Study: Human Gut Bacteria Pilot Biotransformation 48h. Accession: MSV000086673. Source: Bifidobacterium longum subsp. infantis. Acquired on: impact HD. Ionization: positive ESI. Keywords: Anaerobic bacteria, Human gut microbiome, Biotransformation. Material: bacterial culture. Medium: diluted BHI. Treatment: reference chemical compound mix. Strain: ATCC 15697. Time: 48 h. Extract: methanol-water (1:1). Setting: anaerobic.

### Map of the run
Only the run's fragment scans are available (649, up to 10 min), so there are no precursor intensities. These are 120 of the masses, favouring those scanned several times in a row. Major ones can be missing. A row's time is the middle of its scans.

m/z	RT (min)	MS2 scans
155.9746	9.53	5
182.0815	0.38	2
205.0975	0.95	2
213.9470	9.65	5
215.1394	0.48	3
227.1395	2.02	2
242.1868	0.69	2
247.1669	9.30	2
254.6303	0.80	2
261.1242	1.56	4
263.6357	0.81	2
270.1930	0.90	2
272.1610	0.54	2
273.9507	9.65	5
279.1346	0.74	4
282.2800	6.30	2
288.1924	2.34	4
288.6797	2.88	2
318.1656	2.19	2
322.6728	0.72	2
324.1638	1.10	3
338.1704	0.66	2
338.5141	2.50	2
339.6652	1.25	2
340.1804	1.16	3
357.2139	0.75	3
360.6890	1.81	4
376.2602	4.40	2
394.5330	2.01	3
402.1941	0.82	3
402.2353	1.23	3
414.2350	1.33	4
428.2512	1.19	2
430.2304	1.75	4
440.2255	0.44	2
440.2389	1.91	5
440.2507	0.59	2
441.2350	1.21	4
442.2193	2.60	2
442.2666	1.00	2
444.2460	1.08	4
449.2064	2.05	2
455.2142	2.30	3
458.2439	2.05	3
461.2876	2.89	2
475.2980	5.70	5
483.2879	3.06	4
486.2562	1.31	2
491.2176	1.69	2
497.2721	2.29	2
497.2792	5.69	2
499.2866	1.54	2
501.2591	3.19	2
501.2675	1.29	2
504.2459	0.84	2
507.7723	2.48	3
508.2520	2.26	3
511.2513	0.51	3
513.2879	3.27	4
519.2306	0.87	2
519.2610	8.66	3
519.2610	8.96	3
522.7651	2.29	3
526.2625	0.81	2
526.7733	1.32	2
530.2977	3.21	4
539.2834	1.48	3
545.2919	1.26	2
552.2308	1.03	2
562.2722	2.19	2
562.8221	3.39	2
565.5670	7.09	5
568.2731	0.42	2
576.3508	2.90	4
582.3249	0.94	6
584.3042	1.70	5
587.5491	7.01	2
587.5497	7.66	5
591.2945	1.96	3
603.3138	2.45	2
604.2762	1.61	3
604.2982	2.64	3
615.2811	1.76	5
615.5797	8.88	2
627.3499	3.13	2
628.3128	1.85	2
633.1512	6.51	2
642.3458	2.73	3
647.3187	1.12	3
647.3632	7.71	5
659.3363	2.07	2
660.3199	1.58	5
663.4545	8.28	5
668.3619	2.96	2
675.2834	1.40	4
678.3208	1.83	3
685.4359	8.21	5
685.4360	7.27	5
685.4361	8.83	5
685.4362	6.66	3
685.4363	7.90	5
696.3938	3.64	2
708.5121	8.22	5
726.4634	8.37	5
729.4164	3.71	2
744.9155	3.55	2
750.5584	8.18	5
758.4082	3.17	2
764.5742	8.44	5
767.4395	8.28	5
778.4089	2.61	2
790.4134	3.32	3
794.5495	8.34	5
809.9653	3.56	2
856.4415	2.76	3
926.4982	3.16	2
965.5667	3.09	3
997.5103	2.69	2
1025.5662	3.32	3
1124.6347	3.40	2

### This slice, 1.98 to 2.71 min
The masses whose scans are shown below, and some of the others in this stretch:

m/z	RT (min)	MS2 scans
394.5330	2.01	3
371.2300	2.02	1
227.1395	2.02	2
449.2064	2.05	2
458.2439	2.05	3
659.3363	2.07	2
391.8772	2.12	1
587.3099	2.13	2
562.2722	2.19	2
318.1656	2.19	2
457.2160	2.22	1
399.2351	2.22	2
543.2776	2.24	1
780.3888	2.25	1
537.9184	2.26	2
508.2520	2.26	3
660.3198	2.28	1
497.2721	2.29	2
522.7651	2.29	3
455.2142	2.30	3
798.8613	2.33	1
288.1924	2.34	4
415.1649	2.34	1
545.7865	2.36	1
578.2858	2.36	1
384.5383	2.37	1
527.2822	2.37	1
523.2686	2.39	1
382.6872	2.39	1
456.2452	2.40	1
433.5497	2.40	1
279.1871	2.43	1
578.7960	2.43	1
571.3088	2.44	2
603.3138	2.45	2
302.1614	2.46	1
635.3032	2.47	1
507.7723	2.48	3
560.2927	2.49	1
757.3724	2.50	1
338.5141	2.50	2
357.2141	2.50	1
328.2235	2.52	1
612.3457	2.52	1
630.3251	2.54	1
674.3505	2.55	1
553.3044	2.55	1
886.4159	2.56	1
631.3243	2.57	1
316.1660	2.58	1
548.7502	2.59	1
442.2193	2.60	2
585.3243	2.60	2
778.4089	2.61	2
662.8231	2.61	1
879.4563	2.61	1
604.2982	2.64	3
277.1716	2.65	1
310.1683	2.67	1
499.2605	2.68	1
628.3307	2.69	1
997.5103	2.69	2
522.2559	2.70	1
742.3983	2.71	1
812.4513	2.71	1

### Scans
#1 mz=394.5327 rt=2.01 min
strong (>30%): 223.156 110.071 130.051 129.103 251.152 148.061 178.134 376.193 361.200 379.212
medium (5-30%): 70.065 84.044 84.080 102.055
Small ions: 148.061 C5H10NO4+, 110.071 C5H8N3+, 102.055 C4H8NO2+, 84.044 C4H6NO+, 70.065 C4H8N+. Commonly read as 110.071 (histidine immonium), 84.044 (glutamate or glutamine fragment), 70.065 (proline immonium), though other structures fit. No formula scored well. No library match.

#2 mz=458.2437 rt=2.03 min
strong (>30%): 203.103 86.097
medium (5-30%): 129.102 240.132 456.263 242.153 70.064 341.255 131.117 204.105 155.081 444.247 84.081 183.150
Small ions: 86.097 C5H12N+, 84.081 C5H10N+. Commonly read as 86.097 (leucine or isoleucine immonium), though other structures fit. No formula scored well. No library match.

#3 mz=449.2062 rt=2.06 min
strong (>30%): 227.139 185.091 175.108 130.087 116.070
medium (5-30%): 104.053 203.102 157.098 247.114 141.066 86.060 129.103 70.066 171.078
C18H33N4O7S+; most likely C18H32N4O7S as [M+H]+. No structure assigned.
Candidates for C18H32N4O7S [M+H]+, with the chance of each:
  CSCCC(NC(=O)C(NC(=O)C(N)C(C)O)C(C)O)C(=O)N1CCCC1C(=O)O: 0.49
  something else: 0.51
Peak formulas, by exact mass:
  70.066: C4H8N+
  86.060: C4H8NO+
  104.053: C4H10NS+
  116.070: C5H10NO2+
  130.087: C6H12NO2+
  141.066: C6H9N2O2+
  157.098: C7H13N2O2+
  175.108: C7H15N2O3+
  203.102: C8H15N2O4+
  227.139: C11H19N2O3+

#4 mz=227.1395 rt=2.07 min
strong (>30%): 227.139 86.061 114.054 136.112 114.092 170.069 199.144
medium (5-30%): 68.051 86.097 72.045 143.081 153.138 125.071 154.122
[M+H]+ of C11H18N2O3; probably cyclo(L-Leu-L-4-Hyp), CC(C)CC1NC(=O)C2CC(O)CN2C1=O or a near isomer.
Candidates for C11H18N2O3 [M+H]+, with the chance of each:
  cyclo(L-Leu-L-4-Hyp), CC(C)CC1NC(=O)C2CC(O)CN2C1=O: 0.47
  CCC(C)C1NC(=O)C2CC(O)CN2C1=O: 0.04
  CC(C)CC1NC(=O)C2C(O)CCN2C1=O: 0.04
  something else: 0.45
Peak formulas, by exact mass:
  72.045: C3H6NO+ (C8H13NO2 lost)
  86.061: C4H8NO+ (C7H11NO2 lost)
  86.097: C5H12N+ (C6H7NO3 lost)
  114.054: C5H8NO2+ (C6H11NO lost)
  114.092: C6H12NO+ (C5H7NO2 lost)
  125.071: C6H9N2O+ (C5H10O2 lost)
  136.112: C9H14N+ (C2H5NO3 lost)
  143.081: C6H11N2O2+ (C5H8O lost)
  153.138: C9H17N2+ (C2H2O3 lost)
  154.122: C9H16NO+ (C2H3NO2 lost)
  170.069: C7H10N2O3+•
  199.144: C10H19N2O2+ (CO lost)
  227.139: C11H19N2O3+ (precursor)

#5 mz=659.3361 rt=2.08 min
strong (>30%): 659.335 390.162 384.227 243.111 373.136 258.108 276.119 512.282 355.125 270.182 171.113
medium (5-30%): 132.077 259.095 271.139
C27H47N8O11+; most likely C27H46N8O11 as [M+H]+. No structure assigned.
Candidates for C27H46N8O11 [M+H]+, with the chance of each:
  CCC(C)C(N)C(=O)NCC(=O)NC(C(=O)NC(CC(N)=O)C(=O)NC(CCC(N)=O)C(=O)NC(CCC(=O)O)C(=O)O)C(C)C (in silico): 0.16
  something else: 0.84
Peak formulas, by exact mass:
  132.077: C4H10N3O2+
  171.113: C8H15N2O2+
  243.111: C10H11N8+
  258.108: C8H14N6O4+•
  259.095: C13H13N3O3+•
  270.182: C13H24N3O3+
  271.139: C10H23O8+
  276.119: C10H18N3O6+
  373.136: C14H21N4O8+
  390.162: C14H24N5O8+
  512.282: C21H42N3O11+ (C6H5N5 lost)
  659.335: C27H47N8O11+ (precursor)

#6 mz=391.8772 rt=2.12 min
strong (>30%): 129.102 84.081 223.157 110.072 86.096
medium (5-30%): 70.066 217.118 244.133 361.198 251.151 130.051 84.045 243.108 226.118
Small ions: 130.051 C5H8NO3+, 110.072 C5H8N3+, 84.081 C5H10N+, 84.045 C4H6NO+. Commonly read as 110.072 (histidine immonium), 84.081 (lysine or pipecolate immonium), 84.045 (glutamate or glutamine fragment), though other structures fit. No formula scored well. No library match.

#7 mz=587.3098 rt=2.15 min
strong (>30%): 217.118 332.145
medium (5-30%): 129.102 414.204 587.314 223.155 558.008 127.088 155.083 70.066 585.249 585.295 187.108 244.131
No formula scored well. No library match.

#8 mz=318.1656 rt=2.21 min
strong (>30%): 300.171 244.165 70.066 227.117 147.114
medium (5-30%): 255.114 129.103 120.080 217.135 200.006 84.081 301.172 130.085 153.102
Neutral losses: C2H2O3 to 244.165. Small ions: 147.114 C6H15N2O2+, 84.081 C5H10N+, 70.066 C4H8N+. Commonly read as 84.081 (lysine or pipecolate immonium), 70.066 (proline immonium), though other structures fit. No formula scored well. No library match.

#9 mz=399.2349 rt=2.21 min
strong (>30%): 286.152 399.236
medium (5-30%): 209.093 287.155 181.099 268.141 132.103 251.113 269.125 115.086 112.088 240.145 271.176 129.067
C17H31N6O5+; most likely C17H30N6O5 as [M+H]+. No structure assigned.
Peak formulas, by exact mass:
  115.086: C5H11N2O+
  129.067: C5H9N2O2+
  132.103: C6H14NO2+
  209.093: C10H13N2O3+ (C7H18N4O2 lost)
  240.145: C10H18N5O2+ (C7H13NO3 lost)
  251.113: C11H15N4O3+ (C6H16N2O2 lost)
  268.141: C11H18N5O3+ (C6H13NO2 lost)
  269.125: C11H17N4O4+ (C6H14N2O lost)
  286.152: C11H20N5O4+ (C6H11NO lost)
  399.236: C17H31N6O5+ (precursor)

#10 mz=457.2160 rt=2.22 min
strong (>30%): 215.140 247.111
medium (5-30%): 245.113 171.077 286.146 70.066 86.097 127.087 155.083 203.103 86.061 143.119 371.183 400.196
Small ions: 171.077 C7H11N2O3+, 127.087 C6H11N2O+, 86.097 C5H12N+, 70.066 C4H8N+. Commonly read as 86.097 (leucine or isoleucine immonium), 70.066 (proline immonium), though other structures fit. No formula scored well. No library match.

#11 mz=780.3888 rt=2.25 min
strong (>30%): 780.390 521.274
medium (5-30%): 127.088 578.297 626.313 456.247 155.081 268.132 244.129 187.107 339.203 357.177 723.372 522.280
C34H54N9O12+; most likely C34H53N9O12 as [M+H]+. No structure assigned.
Candidates for C34H53N9O12 [M+H]+, with the chance of each:
  CC(C)C(NC(=O)C1CCCN1C(=O)CNC(=O)C1CC(O)CN1C(=O)C1CCCN1C(=O)CN)C(=O)NCC(=O)N1CCCC1C(=O)NC(CO)C(=O)O (in silico): 0.19
  something else: 0.81
Peak formulas, by exact mass:
  155.081: C7H11N2O2+
  244.129: C10H18N3O4+
  268.132: C13H14N7+
  339.203: C16H27N4O4+
  521.274: C24H37N6O7+
  626.313: C22H44N9O12+ (C12H10 lost)
  780.390: C34H54N9O12+ (precursor)

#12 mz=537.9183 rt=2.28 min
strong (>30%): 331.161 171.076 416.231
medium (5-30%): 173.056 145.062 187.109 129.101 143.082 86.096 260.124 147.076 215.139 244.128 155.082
Small ions: 173.056 C6H9N2O4+, 171.076 C7H11N2O3+, 155.082 C7H11N2O2+, 147.076 C5H11N2O3+, 143.082 C6H11N2O2+, 86.096 C5H12N+. Commonly read as 86.096 (leucine or isoleucine immonium), though other structures fit. No formula scored well. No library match.

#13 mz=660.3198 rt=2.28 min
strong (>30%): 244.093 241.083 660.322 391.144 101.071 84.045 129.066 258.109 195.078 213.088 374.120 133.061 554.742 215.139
Best ion formula, uncertain: C27H46N7O12+. This scan alone may not settle the call.
Peak formulas, by exact mass:
  84.045: C4H6NO+
  101.071: C4H9N2O+
  129.066: C5H9N2O2+
  133.061: C4H9N2O3+
  195.078: C9H11N2O3+
  215.139: C10H19N2O3+
  244.093: C9H14N3O5+
  258.109: C10H16N3O5+
  374.120: C14H20N3O9+
  660.322: C27H46N7O12+ (precursor)

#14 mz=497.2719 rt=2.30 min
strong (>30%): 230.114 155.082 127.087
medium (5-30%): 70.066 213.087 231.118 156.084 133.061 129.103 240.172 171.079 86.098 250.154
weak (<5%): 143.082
Tentatively CCC(C)C(NC(=O)C1CCCN1C(=O)CN)C(=O)N1CCCC1C(=O)NC(CC(N)=O)C(=O)O or a related isomer (C22H36N6O7, [M+H]+). Likely class: Polypeptides.
Peak formulas, by exact mass:
  70.066: C4H8N+
  86.098: C5H12N+
  127.087: C6H11N2O+
  133.061: C4H9N2O3+
  143.082: C6H11N2O2+
  155.082: C7H11N2O2+
  213.087: C9H13N2O4+
  230.114: C9H16N3O4+

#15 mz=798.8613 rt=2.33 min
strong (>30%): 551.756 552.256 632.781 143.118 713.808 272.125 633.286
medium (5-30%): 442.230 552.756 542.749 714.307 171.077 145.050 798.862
Small ions: 171.077 C7H11N2O3+, 145.050 C6H9O4+, 143.118 C7H15N2O+. No formula scored well. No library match.

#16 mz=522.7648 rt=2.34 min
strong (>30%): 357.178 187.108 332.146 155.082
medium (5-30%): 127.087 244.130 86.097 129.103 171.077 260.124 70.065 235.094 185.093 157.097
Small ions: 171.077 C7H11N2O3+, 157.097 C7H13N2O2+, 155.082 C7H11N2O2+, 127.087 C6H11N2O+, 86.097 C5H12N+, 70.065 C4H8N+. Commonly read as 86.097 (leucine or isoleucine immonium), 70.065 (proline immonium), though other structures fit. No formula scored well. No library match.

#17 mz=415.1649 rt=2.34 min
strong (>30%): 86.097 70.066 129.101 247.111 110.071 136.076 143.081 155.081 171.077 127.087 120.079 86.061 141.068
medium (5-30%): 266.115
Small ions: 171.077 C7H11N2O3+, 143.081 C6H11N2O2+, 136.076 C8H10NO+, 127.087 C6H11N2O+, 86.097 C5H12N+. Commonly read as 136.076 (tyrosine immonium), 86.097 (leucine or isoleucine immonium), though other structures fit. No formula scored well. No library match.

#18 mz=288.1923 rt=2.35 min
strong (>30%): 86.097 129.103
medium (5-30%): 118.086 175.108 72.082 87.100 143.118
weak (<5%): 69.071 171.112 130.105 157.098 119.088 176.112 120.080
Tentatively Ile-Gly-Val, CCC(C)C(N)C(=O)NCC(=O)NC(C(=O)O)C(C)C or a related isomer (C13H25N3O4, [M+H]+). Likely class: Polypeptides.
Peak formulas, by exact mass:
  69.071: C5H9+
  72.082: C4H10N+
  86.097: C5H12N+
  118.086: C5H12NO2+ (C8H14N2O2 lost)
  143.118: C7H15N2O+ (C6H11NO3 lost)
  175.108: C7H15N2O3+ (C6H11NO lost)

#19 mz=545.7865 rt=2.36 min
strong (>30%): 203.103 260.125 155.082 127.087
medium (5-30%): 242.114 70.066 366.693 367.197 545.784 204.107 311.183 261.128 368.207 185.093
Small ions: 155.082 C7H11N2O2+, 127.087 C6H11N2O+. No formula scored well. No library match.

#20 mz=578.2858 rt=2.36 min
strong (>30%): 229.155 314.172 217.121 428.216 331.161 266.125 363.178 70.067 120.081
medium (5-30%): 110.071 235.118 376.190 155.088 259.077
Best ion formula, uncertain: C24H44N5O9S+. The call may need more than this one scan.
Peak formulas, by exact mass:
  110.071: C5H8N3+
  120.081: C8H10N+
  217.121: C12H15N3O+•
  229.155: C11H21N2O3+
  235.118: C10H19O6+
  259.077: C6H15N2O9+
  266.125: C11H16N5O3+
  314.172: C14H24N3O5+
  331.161: C13H23N4O6+
  363.178: C15H27N2O8+
  376.190: C16H30N3O5S+
  428.216: C20H32N2O8+•

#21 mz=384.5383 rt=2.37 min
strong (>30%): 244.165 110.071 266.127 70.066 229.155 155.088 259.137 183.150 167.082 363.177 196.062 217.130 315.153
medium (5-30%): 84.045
Small ions: 167.082 C8H11N2O2+, 110.071 C5H8N3+. Commonly read as 110.071 (histidine immonium), though other structures fit. No formula scored well. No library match.

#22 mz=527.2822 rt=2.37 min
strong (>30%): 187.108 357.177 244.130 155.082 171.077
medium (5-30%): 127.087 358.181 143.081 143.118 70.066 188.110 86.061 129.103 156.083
C23H39N6O8+; most likely C23H38N6O8 as [M+H]+. No structure assigned.
Peak formulas, by exact mass:
  70.066: C4H8N+
  127.087: C6H11N2O+
  143.081: C6H11N2O2+
  143.118: C7H15N2O+
  155.082: C7H11N2O2+
  171.077: C7H11N2O3+
  187.108: C8H15N2O3+
  244.130: C10H18N3O4+
  357.177: C15H25N4O6+ (C8H14N2O2 lost)

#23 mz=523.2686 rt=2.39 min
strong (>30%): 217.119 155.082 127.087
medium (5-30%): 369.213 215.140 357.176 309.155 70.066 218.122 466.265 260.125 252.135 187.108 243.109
Small ions: 155.082 C7H11N2O2+, 127.087 C6H11N2O+. No formula scored well. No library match.

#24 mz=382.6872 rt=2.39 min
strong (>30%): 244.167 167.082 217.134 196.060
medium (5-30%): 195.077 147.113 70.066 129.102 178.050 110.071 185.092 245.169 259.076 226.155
Small ions: 167.082 C8H11N2O2+, 147.113 C6H15N2O2+, 110.071 C5H8N3+, 70.066 C4H8N+. Commonly read as 110.071 (histidine immonium), 70.066 (proline immonium), though other structures fit. No formula scored well. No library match.

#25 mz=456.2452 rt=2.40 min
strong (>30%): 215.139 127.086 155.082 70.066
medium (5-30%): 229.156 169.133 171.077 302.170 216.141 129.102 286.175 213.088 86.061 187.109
C20H34N5O7+; most likely C20H33N5O7 as [M+H]+. No structure assigned.
Candidates for C20H33N5O7 [M+H]+, with the chance of each:
  CC(C)C(NC(=O)C1CCCN1C(=O)C(CO)NC(=O)C1CCCN1C(=O)CN)C(=O)O (in silico): 0.17
  something else: 0.83
Peak formulas, by exact mass:
  70.066: C4H8N+
  127.086: C6H11N2O+
  155.082: C7H11N2O2+
  169.133: C9H17N2O+
  171.077: C7H11N2O3+
  187.109: C8H15N2O3+
  213.088: C9H13N2O4+
  215.139: C10H19N2O3+
  229.156: C11H21N2O3+

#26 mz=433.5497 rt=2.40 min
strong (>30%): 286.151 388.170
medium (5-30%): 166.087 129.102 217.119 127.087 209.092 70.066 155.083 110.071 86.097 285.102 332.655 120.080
Small ions: 166.087 C9H12NO2+, 127.087 C6H11N2O+, 110.071 C5H8N3+, 86.097 C5H12N+. Commonly read as 110.071 (histidine immonium), 86.097 (leucine or isoleucine immonium), though other structures fit. No formula scored well. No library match.

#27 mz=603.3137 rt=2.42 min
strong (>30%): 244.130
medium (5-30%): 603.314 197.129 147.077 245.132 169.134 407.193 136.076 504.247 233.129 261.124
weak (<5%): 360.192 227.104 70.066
[M+H]+ of C29H42N6O8; probably CC(C)C(N)C(=O)N1CCCC1C(=O)NC(Cc1ccc(O)cc1)C(=O)N1CCCC1C(=O)NC(CCC(N)=O)C(=O)O or a near isomer. Likely class: Polypeptides.
Peak formulas, by exact mass:
  136.076: C8H10NO+
  147.077: C5H11N2O3+
  169.134: C9H17N2O+
  197.129: C10H17N2O2+
  233.129: C13H17N2O2+
  244.130: C10H18N3O4+
  261.124: C14H17N2O3+
  360.192: C19H26N3O4+
  407.193: C19H27N4O6+ (C10H16N2O2 lost)
  504.247: C24H34N5O7+ (C5H9NO lost)
  603.314: C29H43N6O8+ (precursor)

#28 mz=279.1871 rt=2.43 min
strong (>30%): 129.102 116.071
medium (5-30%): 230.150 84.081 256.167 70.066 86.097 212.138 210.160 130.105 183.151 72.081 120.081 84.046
Small ions: 120.081 C8H10N+, 116.071 C5H10NO2+, 84.081 C5H10N+, 72.081 C4H10N+. Commonly read as 84.081 (lysine or pipecolate immonium), though other structures fit. No formula scored well. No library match.

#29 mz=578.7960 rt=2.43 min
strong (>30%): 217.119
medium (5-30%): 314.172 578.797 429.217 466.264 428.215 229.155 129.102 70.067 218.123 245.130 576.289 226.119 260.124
No formula scored well. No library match.

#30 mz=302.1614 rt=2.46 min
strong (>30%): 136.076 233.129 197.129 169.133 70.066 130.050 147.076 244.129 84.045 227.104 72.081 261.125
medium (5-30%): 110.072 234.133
Small ions: 136.076 C8H10NO+, 130.050 C5H8NO3+, 110.072 C5H8N3+, 84.045 C4H6NO+, 72.081 C4H10N+. Commonly read as 136.076 (tyrosine immonium), 110.072 (histidine immonium), 84.045 (glutamate or glutamine fragment), though other structures fit. No formula scored well. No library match.

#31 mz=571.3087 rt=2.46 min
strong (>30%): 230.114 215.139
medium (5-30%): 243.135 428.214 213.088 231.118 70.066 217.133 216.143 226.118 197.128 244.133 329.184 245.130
Best ion formula, uncertain: C25H43N6O9+.
Candidates for C25H42N6O9 [M+H]+, with the chance of each:
  CCC(C)C(NC(=O)C(N)CCC(=O)O)C(=O)NC(C(=O)N1CCCC1C(=O)NC(CC(N)=O)C(=O)O)C(C)C: 0.29
  something else: 0.71
Peak formulas, by exact mass:
  70.066: C4H8N+
  197.128: C10H17N2O2+
  213.088: C9H13N2O4+
  215.139: C10H19N2O3+
  230.114: C9H16N3O4+
  243.135: C11H19N2O4+
  244.133: C15H18NO2+
  428.214: C18H30N5O7+ (C7H13NO2 lost)

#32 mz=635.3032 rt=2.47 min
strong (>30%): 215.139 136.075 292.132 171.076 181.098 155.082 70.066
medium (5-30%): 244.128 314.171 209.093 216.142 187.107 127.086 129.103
Best ion formula, uncertain: C29H43N6O10+. This scan alone may not settle the call.
Peak formulas, by exact mass:
  70.066: C4H8N+
  127.086: C6H11N2O+
  136.075: C6H8N4+•
  155.082: C7H11N2O2+
  171.076: C7H11N2O3+
  181.098: C9H13N2O2+
  187.107: C8H15N2O3+
  209.093: C10H13N2O3+
  215.139: C10H19N2O3+
  244.128: C8H16N6O3+•
  314.171: C14H24N3O5+

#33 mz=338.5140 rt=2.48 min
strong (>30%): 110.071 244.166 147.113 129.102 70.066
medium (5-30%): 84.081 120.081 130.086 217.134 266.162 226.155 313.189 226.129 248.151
Small ions: 130.086 C6H12NO2+, 120.081 C8H10N+, 110.071 C5H8N3+, 84.081 C5H10N+. Commonly read as 120.081 (phenylalanine immonium), 110.071 (histidine immonium), 84.081 (lysine or pipecolate immonium), though other structures fit. No formula scored well. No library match.

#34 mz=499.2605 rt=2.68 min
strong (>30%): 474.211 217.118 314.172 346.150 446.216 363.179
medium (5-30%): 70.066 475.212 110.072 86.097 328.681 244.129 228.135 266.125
Small ions: 110.072 C5H8N3+, 70.066 C4H8N+. Commonly read as 110.072 (histidine immonium), 70.066 (proline immonium), though other structures fit. No formula scored well. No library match.

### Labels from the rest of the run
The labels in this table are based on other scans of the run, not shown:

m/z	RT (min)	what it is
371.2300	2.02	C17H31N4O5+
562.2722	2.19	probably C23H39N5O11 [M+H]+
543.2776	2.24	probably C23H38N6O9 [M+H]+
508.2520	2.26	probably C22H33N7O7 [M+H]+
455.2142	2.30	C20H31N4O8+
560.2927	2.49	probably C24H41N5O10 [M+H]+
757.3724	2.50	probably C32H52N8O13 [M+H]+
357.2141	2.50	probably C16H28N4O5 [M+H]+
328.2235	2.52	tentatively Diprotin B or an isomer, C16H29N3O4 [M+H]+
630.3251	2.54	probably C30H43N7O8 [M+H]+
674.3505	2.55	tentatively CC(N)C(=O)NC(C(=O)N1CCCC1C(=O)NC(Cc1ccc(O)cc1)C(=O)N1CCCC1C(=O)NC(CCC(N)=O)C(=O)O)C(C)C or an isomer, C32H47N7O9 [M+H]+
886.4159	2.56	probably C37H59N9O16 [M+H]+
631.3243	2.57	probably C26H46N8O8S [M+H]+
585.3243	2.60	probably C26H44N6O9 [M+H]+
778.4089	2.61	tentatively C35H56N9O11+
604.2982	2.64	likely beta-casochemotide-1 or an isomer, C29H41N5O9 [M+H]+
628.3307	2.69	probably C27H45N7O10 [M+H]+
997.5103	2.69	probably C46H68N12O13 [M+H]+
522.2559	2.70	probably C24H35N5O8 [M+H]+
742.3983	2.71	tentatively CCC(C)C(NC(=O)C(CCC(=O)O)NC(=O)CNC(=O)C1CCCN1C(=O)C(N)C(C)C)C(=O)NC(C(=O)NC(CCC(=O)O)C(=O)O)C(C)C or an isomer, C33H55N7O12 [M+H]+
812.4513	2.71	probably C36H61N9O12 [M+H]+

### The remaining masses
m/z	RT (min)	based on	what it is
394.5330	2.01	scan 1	no label
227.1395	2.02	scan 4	likely cyclo(L-Leu-L-4-Hyp) or an isomer, C11H18N2O3 [M+H]+
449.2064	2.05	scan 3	probably C18H32N4O7S [M+H]+
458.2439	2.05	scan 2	no label
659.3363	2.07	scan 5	probably C27H46N8O11 [M+H]+
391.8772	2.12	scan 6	no label
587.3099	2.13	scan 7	no label
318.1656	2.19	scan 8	no label
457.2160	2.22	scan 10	no label
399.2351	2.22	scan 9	probably C17H30N6O5 [M+H]+
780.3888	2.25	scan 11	probably C34H53N9O12 [M+H]+
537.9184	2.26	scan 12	no label
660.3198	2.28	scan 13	tentatively C27H46N7O12+
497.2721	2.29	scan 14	tentatively CCC(C)C(NC(=O)C1CCCN1C(=O)CN)C(=O)N1CCCC1C(=O)NC(CC(N)=O)C(=O)O or an isomer, C22H36N6O7 [M+H]+
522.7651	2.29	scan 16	no label
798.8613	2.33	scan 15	no label
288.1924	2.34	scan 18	tentatively Ile-Gly-Val or an isomer, C13H25N3O4 [M+H]+
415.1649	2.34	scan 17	no label
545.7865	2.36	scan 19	no label
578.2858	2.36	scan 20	tentatively C24H44N5O9S+
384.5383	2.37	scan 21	no label
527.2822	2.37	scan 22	probably C23H38N6O8 [M+H]+
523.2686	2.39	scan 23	no label
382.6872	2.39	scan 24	no label
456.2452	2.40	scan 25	probably C20H33N5O7 [M+H]+
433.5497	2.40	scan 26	no label
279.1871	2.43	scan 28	no label
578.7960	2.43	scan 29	no label
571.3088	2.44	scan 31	tentatively C25H43N6O9+
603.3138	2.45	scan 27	likely CC(C)C(N)C(=O)N1CCCC1C(=O)NC(Cc1ccc(O)cc1)C(=O)N1CCCC1C(=O)NC(CCC(N)=O)C(=O)O or an isomer, C29H42N6O8 [M+H]+
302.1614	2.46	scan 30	no label
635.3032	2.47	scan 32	tentatively C29H43N6O10+
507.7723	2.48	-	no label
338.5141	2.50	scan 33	no label
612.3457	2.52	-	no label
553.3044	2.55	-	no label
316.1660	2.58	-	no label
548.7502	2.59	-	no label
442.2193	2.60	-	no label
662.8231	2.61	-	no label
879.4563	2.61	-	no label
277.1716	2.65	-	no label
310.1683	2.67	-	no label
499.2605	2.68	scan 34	no label